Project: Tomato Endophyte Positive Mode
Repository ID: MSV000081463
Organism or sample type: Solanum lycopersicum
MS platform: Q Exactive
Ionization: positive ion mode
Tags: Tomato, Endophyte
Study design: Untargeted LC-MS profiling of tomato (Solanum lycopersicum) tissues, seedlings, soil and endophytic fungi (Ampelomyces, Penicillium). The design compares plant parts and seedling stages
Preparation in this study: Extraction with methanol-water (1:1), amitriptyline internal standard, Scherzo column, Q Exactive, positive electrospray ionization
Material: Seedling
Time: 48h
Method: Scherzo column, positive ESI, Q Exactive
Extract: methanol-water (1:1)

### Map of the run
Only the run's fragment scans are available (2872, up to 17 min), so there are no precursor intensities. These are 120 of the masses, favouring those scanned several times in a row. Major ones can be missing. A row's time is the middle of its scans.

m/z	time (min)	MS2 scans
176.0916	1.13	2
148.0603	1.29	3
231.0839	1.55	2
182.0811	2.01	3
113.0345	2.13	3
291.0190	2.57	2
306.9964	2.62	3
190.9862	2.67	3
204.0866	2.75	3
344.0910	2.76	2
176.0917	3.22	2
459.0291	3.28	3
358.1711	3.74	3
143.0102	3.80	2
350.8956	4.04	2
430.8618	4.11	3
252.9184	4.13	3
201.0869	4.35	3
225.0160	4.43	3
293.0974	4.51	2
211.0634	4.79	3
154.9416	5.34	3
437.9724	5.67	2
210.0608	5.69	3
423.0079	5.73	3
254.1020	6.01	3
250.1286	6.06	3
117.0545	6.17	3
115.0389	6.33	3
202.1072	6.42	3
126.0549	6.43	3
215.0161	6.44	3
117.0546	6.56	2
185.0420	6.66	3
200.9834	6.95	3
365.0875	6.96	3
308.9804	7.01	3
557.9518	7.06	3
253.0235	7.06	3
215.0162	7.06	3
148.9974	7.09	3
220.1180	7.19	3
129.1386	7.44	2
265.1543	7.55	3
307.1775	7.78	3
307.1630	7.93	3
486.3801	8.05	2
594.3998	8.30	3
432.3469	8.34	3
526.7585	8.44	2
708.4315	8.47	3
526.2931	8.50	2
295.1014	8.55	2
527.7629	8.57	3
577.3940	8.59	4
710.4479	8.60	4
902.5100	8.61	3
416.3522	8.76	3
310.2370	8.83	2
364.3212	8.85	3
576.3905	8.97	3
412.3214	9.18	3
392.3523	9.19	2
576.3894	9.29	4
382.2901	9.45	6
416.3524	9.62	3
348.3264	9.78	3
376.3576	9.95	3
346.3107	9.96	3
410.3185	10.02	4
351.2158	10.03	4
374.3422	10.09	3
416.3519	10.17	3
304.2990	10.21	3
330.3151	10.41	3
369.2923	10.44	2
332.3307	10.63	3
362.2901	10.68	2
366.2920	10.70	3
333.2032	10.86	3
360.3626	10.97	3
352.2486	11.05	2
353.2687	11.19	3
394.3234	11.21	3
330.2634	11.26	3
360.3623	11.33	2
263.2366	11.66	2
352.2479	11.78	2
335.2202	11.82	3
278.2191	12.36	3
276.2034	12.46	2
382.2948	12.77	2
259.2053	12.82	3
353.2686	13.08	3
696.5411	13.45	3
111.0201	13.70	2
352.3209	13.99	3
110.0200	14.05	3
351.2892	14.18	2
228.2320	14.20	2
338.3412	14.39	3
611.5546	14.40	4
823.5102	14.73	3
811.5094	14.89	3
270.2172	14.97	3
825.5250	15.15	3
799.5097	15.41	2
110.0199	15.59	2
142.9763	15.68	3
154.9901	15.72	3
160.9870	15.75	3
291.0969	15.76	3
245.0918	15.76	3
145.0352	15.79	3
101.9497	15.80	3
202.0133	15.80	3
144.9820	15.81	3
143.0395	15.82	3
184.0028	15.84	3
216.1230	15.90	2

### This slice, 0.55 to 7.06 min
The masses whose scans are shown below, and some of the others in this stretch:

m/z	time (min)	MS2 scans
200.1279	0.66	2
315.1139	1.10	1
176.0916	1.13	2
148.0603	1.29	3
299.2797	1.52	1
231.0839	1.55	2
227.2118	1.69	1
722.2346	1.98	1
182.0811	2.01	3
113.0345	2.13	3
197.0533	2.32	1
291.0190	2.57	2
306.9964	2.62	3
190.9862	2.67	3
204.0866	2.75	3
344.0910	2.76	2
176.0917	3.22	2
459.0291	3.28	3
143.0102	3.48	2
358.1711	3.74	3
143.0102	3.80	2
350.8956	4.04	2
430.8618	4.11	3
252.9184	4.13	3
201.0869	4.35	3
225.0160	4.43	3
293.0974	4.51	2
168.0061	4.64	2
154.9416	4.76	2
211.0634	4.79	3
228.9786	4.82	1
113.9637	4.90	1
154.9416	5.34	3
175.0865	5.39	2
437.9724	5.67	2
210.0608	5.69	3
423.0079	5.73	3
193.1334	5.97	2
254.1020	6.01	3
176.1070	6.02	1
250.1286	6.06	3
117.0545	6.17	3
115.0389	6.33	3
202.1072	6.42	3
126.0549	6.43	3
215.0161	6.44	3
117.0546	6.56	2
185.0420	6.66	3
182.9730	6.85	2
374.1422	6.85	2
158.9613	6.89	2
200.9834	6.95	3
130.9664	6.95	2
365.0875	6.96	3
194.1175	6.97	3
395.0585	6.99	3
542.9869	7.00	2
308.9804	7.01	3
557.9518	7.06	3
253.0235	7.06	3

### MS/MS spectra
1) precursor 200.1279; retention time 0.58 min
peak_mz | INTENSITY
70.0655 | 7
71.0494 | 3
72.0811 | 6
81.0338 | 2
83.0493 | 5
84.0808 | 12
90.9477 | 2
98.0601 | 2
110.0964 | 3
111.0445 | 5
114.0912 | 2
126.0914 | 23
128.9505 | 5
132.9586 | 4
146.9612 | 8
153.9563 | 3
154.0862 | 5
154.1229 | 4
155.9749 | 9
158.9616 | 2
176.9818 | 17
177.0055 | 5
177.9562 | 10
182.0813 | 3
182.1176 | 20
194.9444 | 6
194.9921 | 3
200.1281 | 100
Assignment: The ion is C10H18NO3+. Confidence 0.98.
Peak assignments: 70.0655: C4H8N+ (loss of C6H10O3) | 71.0494: C4H7O+ (loss of C6H11NO2) | 72.0811: C4H10N+ (loss of C6H8O3) | 81.0338: C5H5O+ (loss of C5H13NO2) | 83.0493: C5H7O+ (loss of C5H11NO2) | 84.0808: C5H10N+ (loss of C5H8O3) | 98.0601: C5H8NO+ (loss of C5H10O2) | 110.0964: C7H12N+ (loss of C3H6O3) | 111.0445: C6H7O2+ (loss of C4H11NO) | 114.0912: C6H12NO+ (loss of C4H6O2) | 126.0914: C7H12NO+ (loss of C3H6O2) | 154.0862: C8H12NO2+ (loss of C2H6O) | 154.1229: C9H16NO+ (loss of CH2O2) | 182.1176: C10H16NO2+ (loss of H2O) | 200.1281: C10H18NO3+ precursor

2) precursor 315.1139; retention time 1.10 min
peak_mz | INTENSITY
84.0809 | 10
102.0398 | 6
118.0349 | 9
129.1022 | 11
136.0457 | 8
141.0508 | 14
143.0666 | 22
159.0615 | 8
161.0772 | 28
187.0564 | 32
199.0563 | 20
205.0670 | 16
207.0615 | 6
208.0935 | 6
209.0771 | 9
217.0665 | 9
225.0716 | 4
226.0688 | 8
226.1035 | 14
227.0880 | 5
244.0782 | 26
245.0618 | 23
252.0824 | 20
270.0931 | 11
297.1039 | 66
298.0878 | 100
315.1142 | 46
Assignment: Level 4: C14H17F2N2O4+.
Peak assignments: 84.0809: C5H10N+ | 129.1022: C6H13N2O+ (loss of C8H4F2O3) | 141.0508: C8H7F2+ (loss of C6H10N2O4) | 143.0666: C8H9F2+ (loss of C6H8N2O4) | 159.0615: C8H9F2O+ (loss of C6H8N2O3) | 161.0772: C8H11F2O+ (loss of C6H6N2O3) | 187.0564: C9H9F2O2+ (loss of C5H8N2O2) | 205.0670: C9H11F2O3+ (loss of C5H6N2O) | 207.0615: C12H9F2O+ (loss of C2H8N2O3) | 208.0935: C12H12F2N+ (loss of C2H5NO4) | 209.0771: C12H11F2O+ (loss of C2H6N2O3) | 225.0716: C12H11F2O2+ (loss of C2H6N2O2) | 226.1035: C12H14F2NO+ (loss of C2H3NO3) | 227.0880: C12H13F2O2+ (loss of C2H4N2O2) | 244.0782: C11H12F2NO3+ (loss of C3H5NO) | 245.0618: C11H11F2O4+ (loss of C3H6N2) | 252.0824: C13H12F2NO2+ (loss of CH5NO2) | 270.0931: C13H14F2NO3+ (loss of CH3NO) | 297.1039: C14H15F2N2O3+ (loss of H2O) | 298.0878: C14H14F2NO4+ (loss of NH3) | 315.1142: C14H17F2N2O4+ precursor

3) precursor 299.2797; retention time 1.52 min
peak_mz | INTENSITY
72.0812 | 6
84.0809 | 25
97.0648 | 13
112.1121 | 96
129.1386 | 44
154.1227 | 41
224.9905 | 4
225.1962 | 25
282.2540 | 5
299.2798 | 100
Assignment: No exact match. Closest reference: N1-acetylspermine, CC(=O)NCCCNCCCCNCCCN ([M+H]+ 245.2336), shifted by +54.0470 (+C4H6). Likely C16H34N4O, observed as [M+H]+. The scaffold is a hypothesis.
Peak assignments: 72.0812: C4H10N+ | 84.0809: C5H10N+ | 112.1121: C7H14N+ (loss of C9H21N3O) | 129.1386: C7H17N2+ (loss of C9H18N2O) | 154.1227: C9H16NO+ (loss of C7H19N3) | 225.1962: C13H25N2O+ (loss of C3H10N2) | 299.2798: C16H35N4O+ precursor

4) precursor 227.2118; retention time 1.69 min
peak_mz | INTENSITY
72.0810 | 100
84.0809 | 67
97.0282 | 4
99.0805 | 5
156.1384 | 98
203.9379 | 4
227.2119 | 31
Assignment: C13H27N2O+; most likely C13H26N2O as [M+H]+. No structure assigned. Confidence 0.83.
Peak assignments: 72.0810: C4H10N+ (loss of C9H17NO) | 84.0809: C5H10N+ (loss of C8H17NO) | 99.0805: C6H11O+ (loss of C7H16N2) | 156.1384: C9H18NO+ (loss of C4H9N) | 227.2119: C13H27N2O+ precursor

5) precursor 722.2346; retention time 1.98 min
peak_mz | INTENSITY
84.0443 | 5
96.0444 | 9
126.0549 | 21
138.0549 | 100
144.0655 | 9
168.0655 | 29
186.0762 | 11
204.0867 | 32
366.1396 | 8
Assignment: The ion is C26H44NO22+. Confidence 0.99. Class: Organooxygen compounds.
Peak assignments: 84.0443: C4H6NO+ | 96.0444: C5H6NO+ | 126.0549: C6H8NO2+ | 138.0549: C7H8NO2+ | 144.0655: C6H10NO3+ | 168.0655: C8H10NO3+ | 186.0762: C8H12NO4+ | 204.0867: C8H14NO5+ | 366.1396: C14H24NO10+

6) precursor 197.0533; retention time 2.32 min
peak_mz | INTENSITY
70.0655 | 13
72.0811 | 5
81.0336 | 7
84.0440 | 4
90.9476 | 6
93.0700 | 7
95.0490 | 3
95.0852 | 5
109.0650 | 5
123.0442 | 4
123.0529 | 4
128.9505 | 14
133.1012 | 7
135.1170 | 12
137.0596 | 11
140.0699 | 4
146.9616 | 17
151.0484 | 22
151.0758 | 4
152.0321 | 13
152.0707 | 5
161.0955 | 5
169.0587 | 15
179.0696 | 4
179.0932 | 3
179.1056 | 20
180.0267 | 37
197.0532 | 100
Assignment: C6H10N2NaO4+; most likely C6H10N2O4 as [M+Na]+. No structure assigned.

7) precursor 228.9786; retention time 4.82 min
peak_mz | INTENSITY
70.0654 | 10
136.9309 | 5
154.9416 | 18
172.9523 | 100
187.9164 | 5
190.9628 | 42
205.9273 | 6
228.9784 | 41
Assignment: Likely inorganic or metal-containing ion. Confidence 0.80.

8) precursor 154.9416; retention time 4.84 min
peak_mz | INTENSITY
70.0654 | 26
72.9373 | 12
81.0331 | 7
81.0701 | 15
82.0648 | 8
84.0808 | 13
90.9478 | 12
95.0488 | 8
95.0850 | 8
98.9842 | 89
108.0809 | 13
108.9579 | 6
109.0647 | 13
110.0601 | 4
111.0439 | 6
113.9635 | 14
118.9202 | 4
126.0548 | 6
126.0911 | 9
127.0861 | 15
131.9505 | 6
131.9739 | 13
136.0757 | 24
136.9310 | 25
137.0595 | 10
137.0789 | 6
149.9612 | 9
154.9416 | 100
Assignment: Losses from the precursor: H2O to 136.9310.

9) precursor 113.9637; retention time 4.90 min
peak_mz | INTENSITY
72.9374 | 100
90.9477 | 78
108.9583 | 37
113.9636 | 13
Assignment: Probably not a sample metabolite as such: iron adduct ion, FeC2H4NO+. Confidence 0.97.

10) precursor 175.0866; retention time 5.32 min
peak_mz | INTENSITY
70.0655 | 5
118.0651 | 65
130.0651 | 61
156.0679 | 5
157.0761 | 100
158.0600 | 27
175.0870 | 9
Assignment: C10H11N2O+; most likely C10H10N2O as [M+H]+. No structure assigned. Confidence 0.99.
Peak assignments: 70.0655: C4H8N+ (loss of C6H3NO) | 118.0651: C8H8N+ (loss of C2H3NO) | 130.0651: C9H8N+ (loss of CH3NO) | 157.0761: C10H9N2+ (loss of H2O) | 158.0600: C10H8NO+ (loss of NH3) | 175.0870: C10H11N2O+ precursor
Structure candidates for C10H10N2O [M+H]+, most likely first: 2-amino-1-(1H-indol-3-yl)ethanone, NCC(=O)c1c[nH]c2ccccc12, p=0.33 | something else, p=0.67

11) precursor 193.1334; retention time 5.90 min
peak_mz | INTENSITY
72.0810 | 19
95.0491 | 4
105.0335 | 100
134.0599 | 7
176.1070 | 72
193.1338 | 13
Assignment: Tentatively Aminobutyl benzamide, NCCCCNC(=O)c1ccccc1 (C11H16N2O, [M+H]+). Confidence 0.68. Class: Benzene and substituted derivatives.
Peak assignments: 72.0810: C4H10N+ (loss of C7H7NO) | 95.0491: C6H7O+ (loss of C5H10N2) | 105.0335: C7H5O+ (loss of C4H12N2) | 134.0599: C8H8NO+ (loss of C3H9N) | 176.1070: C11H14NO+ (loss of NH3) | 193.1338: C11H17N2O+ precursor
Structure candidates for C11H16N2O [M+H]+, most likely first: Aminobutyl benzamide, NCCCCNC(=O)c1ccccc1, p=0.68 | something else, p=0.32

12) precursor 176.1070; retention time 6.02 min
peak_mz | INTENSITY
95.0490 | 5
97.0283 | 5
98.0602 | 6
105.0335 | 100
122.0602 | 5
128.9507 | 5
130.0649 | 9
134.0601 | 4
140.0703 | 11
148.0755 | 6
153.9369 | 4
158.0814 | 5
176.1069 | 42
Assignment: Elutes with scan 11, and the two masses fit one molecule, C11H16N2O, as [M+H]+ there and [M+H-NH3]+ here. So this ion is probably C11H14NO+.
Peak assignments: 95.0490: C6H7O+ (loss of C5H7N) | 98.0602: C5H8NO+ (loss of C6H6) | 105.0335: C7H5O+ (loss of C4H9N) | 122.0602: C7H8NO+ (loss of C4H6) | 130.0649: C9H8N+ (loss of C2H6O) | 134.0601: C8H8NO+ (loss of C3H6) | 148.0755: C9H10NO+ (loss of C2H4) | 176.1069: C11H14NO+ precursor

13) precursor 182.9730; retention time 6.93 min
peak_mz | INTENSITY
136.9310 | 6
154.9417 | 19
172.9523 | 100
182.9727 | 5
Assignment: Likely inorganic or metal-containing ion. Confidence 0.80.

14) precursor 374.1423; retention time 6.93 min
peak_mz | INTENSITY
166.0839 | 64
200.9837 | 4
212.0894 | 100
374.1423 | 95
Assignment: Tentative composition C14H25NNaO9+. A better scan would help confirm this. Confidence 0.75.
Peak assignments: 166.0839: C7H13NNaO2+ | 212.0894: C8H15NNaO4+ (loss of C6H10O5) | 374.1423: C14H25NNaO9+ precursor

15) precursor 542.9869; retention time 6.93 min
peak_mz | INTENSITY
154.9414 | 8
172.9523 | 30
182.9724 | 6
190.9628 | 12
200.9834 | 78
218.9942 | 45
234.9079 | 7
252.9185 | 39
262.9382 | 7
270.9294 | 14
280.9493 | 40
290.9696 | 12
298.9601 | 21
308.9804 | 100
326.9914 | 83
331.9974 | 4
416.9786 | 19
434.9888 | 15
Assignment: Likely inorganic or metal-containing ion. Confidence 0.80.

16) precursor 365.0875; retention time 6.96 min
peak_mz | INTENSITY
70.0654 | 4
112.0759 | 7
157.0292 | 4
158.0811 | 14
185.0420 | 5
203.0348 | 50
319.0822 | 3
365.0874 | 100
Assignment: Tentative composition C12H22NaO9S+. Confidence 0.50.
Peak assignments: 203.0348: C6H12NaO4S+ (loss of C6H10O5) | 319.0822: C11H20NaO7S+ (loss of CH2O2) | 365.0874: C12H22NaO9S+ precursor

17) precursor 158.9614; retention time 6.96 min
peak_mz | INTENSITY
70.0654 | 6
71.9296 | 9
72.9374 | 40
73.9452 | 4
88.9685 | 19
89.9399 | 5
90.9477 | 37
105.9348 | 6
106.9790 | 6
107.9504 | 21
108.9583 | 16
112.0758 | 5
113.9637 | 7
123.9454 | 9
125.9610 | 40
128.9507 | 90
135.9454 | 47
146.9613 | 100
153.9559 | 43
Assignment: Likely salt cluster ion. Confidence 0.80.

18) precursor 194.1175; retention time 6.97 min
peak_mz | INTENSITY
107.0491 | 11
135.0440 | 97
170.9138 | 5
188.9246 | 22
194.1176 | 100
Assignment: [M]+ of C11H16NO2; a weak lead is (4-carboxyphenyl)methyl-trimethylazanium, C[N+](C)(C)Cc1ccc(C(=O)O)cc1 or something close to it. Confidence 0.51.
Peak assignments: 107.0491: C7H7O+ (loss of C4H9NO) | 135.0440: C8H7O2+ (loss of C3H9N) | 194.1176: C11H16NO2+ precursor
Structure candidates for C11H16NO2 [M]+, most likely first: (4-carboxyphenyl)methyl-trimethylazanium, C[N+](C)(C)Cc1ccc(C(=O)O)cc1, p=0.38 | (3-carboxyphenyl)methyl-trimethylazanium, C[N+](C)(C)Cc1cccc(C(=O)O)c1, p=0.03 | something else, p=0.59

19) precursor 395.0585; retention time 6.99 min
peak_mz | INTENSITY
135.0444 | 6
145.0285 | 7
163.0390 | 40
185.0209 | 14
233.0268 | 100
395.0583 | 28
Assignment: Tentatively 2-O-caffeoylglucaric acid, O=C(C=Cc1ccc(O)c(O)c1)OC(C(=O)O)C(O)C(O)C(O)C(=O)O (C15H16O11, [M+Na]+). Confidence 0.60. Class: Organooxygen compounds.
Peak assignments: 135.0444: C8H7O2+ | 145.0285: C9H5O2+ | 163.0390: C9H7O3+ | 185.0209: C9H6NaO3+ | 233.0268: C6H10NaO8+ (loss of C9H6O3) | 395.0583: C15H16NaO11+ precursor
Structure candidates for C15H16O11 [M+Na]+, most likely first: 2-O-caffeoylglucaric acid, O=C(C=Cc1ccc(O)c(O)c1)OC(C(=O)O)C(O)C(O)C(O)C(=O)O, p=0.60 | O=C(C=Cc1ccc(O)c(O)c1)OC(=O)C(O)C(O)C(O)C(O)C(=O)O, p=0.04 | something else, p=0.36

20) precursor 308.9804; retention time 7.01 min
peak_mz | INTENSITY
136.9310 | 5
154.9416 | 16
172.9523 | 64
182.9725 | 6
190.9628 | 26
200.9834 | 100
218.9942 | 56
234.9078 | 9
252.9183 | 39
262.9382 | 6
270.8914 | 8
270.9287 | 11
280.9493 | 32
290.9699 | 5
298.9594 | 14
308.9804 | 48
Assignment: Likely inorganic or metal-containing ion. Confidence 0.80.

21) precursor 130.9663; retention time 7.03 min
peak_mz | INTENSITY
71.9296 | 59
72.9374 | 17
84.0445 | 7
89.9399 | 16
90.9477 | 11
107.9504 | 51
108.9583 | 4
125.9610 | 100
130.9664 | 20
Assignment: Likely inorganic or metal-containing ion. Confidence 0.80.

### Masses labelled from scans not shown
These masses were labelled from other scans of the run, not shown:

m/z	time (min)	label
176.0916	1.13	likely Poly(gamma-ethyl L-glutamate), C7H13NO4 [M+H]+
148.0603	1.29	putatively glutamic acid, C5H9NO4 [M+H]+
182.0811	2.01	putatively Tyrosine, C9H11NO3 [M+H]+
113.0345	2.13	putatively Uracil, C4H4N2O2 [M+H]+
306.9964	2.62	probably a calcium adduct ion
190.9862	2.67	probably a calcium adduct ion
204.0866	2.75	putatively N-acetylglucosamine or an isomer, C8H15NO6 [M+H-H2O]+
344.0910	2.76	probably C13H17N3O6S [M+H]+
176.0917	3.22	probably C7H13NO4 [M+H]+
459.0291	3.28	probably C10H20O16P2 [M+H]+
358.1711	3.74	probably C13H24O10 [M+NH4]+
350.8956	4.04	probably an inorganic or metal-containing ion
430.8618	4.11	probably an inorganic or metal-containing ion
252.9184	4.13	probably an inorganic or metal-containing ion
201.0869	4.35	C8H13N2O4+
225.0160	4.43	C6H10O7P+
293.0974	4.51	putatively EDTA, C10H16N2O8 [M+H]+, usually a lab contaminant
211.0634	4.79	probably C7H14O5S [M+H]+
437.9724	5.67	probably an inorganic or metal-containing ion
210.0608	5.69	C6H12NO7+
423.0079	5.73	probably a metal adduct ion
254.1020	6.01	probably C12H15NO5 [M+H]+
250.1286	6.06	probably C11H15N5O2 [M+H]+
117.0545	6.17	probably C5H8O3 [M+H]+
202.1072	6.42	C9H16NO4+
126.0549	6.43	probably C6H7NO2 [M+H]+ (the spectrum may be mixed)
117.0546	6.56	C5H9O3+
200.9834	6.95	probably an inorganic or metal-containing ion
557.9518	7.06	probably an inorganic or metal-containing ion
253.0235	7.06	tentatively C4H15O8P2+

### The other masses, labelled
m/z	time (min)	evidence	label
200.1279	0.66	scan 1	C10H18NO3+
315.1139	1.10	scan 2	C14H17F2N2O4+
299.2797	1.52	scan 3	probably C16H34N4O [M+H]+
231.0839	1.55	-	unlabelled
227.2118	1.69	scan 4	probably C13H26N2O [M+H]+
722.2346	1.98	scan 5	C26H44NO22+
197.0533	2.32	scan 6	probably C6H10N2O4 [M+Na]+
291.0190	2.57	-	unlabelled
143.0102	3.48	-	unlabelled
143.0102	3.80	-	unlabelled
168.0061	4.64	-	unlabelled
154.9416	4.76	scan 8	unlabelled
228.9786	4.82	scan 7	probably an inorganic or metal-containing ion
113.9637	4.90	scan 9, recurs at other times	probably an iron adduct ion (perhaps background, or a peak's tail)
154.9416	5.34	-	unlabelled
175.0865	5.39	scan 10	probably C10H10N2O [M+H]+
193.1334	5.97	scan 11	tentatively Aminobutyl benzamide, C11H16N2O [M+H]+
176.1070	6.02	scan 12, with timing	probably [M+H-NH3]+ of the molecule that gives 193.1334 (tentatively Aminobutyl benzamide)
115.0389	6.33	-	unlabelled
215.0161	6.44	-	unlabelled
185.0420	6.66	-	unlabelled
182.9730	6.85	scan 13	probably an inorganic or metal-containing ion
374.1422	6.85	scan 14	tentatively C14H25NNaO9+
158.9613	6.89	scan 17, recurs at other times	probably a salt cluster ion (perhaps background, or a peak's tail)
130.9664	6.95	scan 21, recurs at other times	probably an inorganic or metal-containing ion (perhaps background, or a peak's tail)
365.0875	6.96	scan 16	tentatively C12H22NaO9S+
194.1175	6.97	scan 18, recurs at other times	tentatively (4-carboxyphenyl)methyl-trimethylazanium or an isomer, C11H16NO2 [M]+, usually a lab contaminant (perhaps background, or a peak's tail)
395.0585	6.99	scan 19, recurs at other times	tentatively 2-O-caffeoylglucaric acid, C15H16O11 [M+Na]+ (perhaps background, or a peak's tail)
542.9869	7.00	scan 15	probably an inorganic or metal-containing ion
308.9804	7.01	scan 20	probably an inorganic or metal-containing ion

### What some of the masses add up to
- At 5.97 min, 2 masses probably come from one molecule, tentatively Aminobutyl benzamide (C11H16N2O): 193.1334 [M+H]+ and 176.1070 [M+H-NH3]+.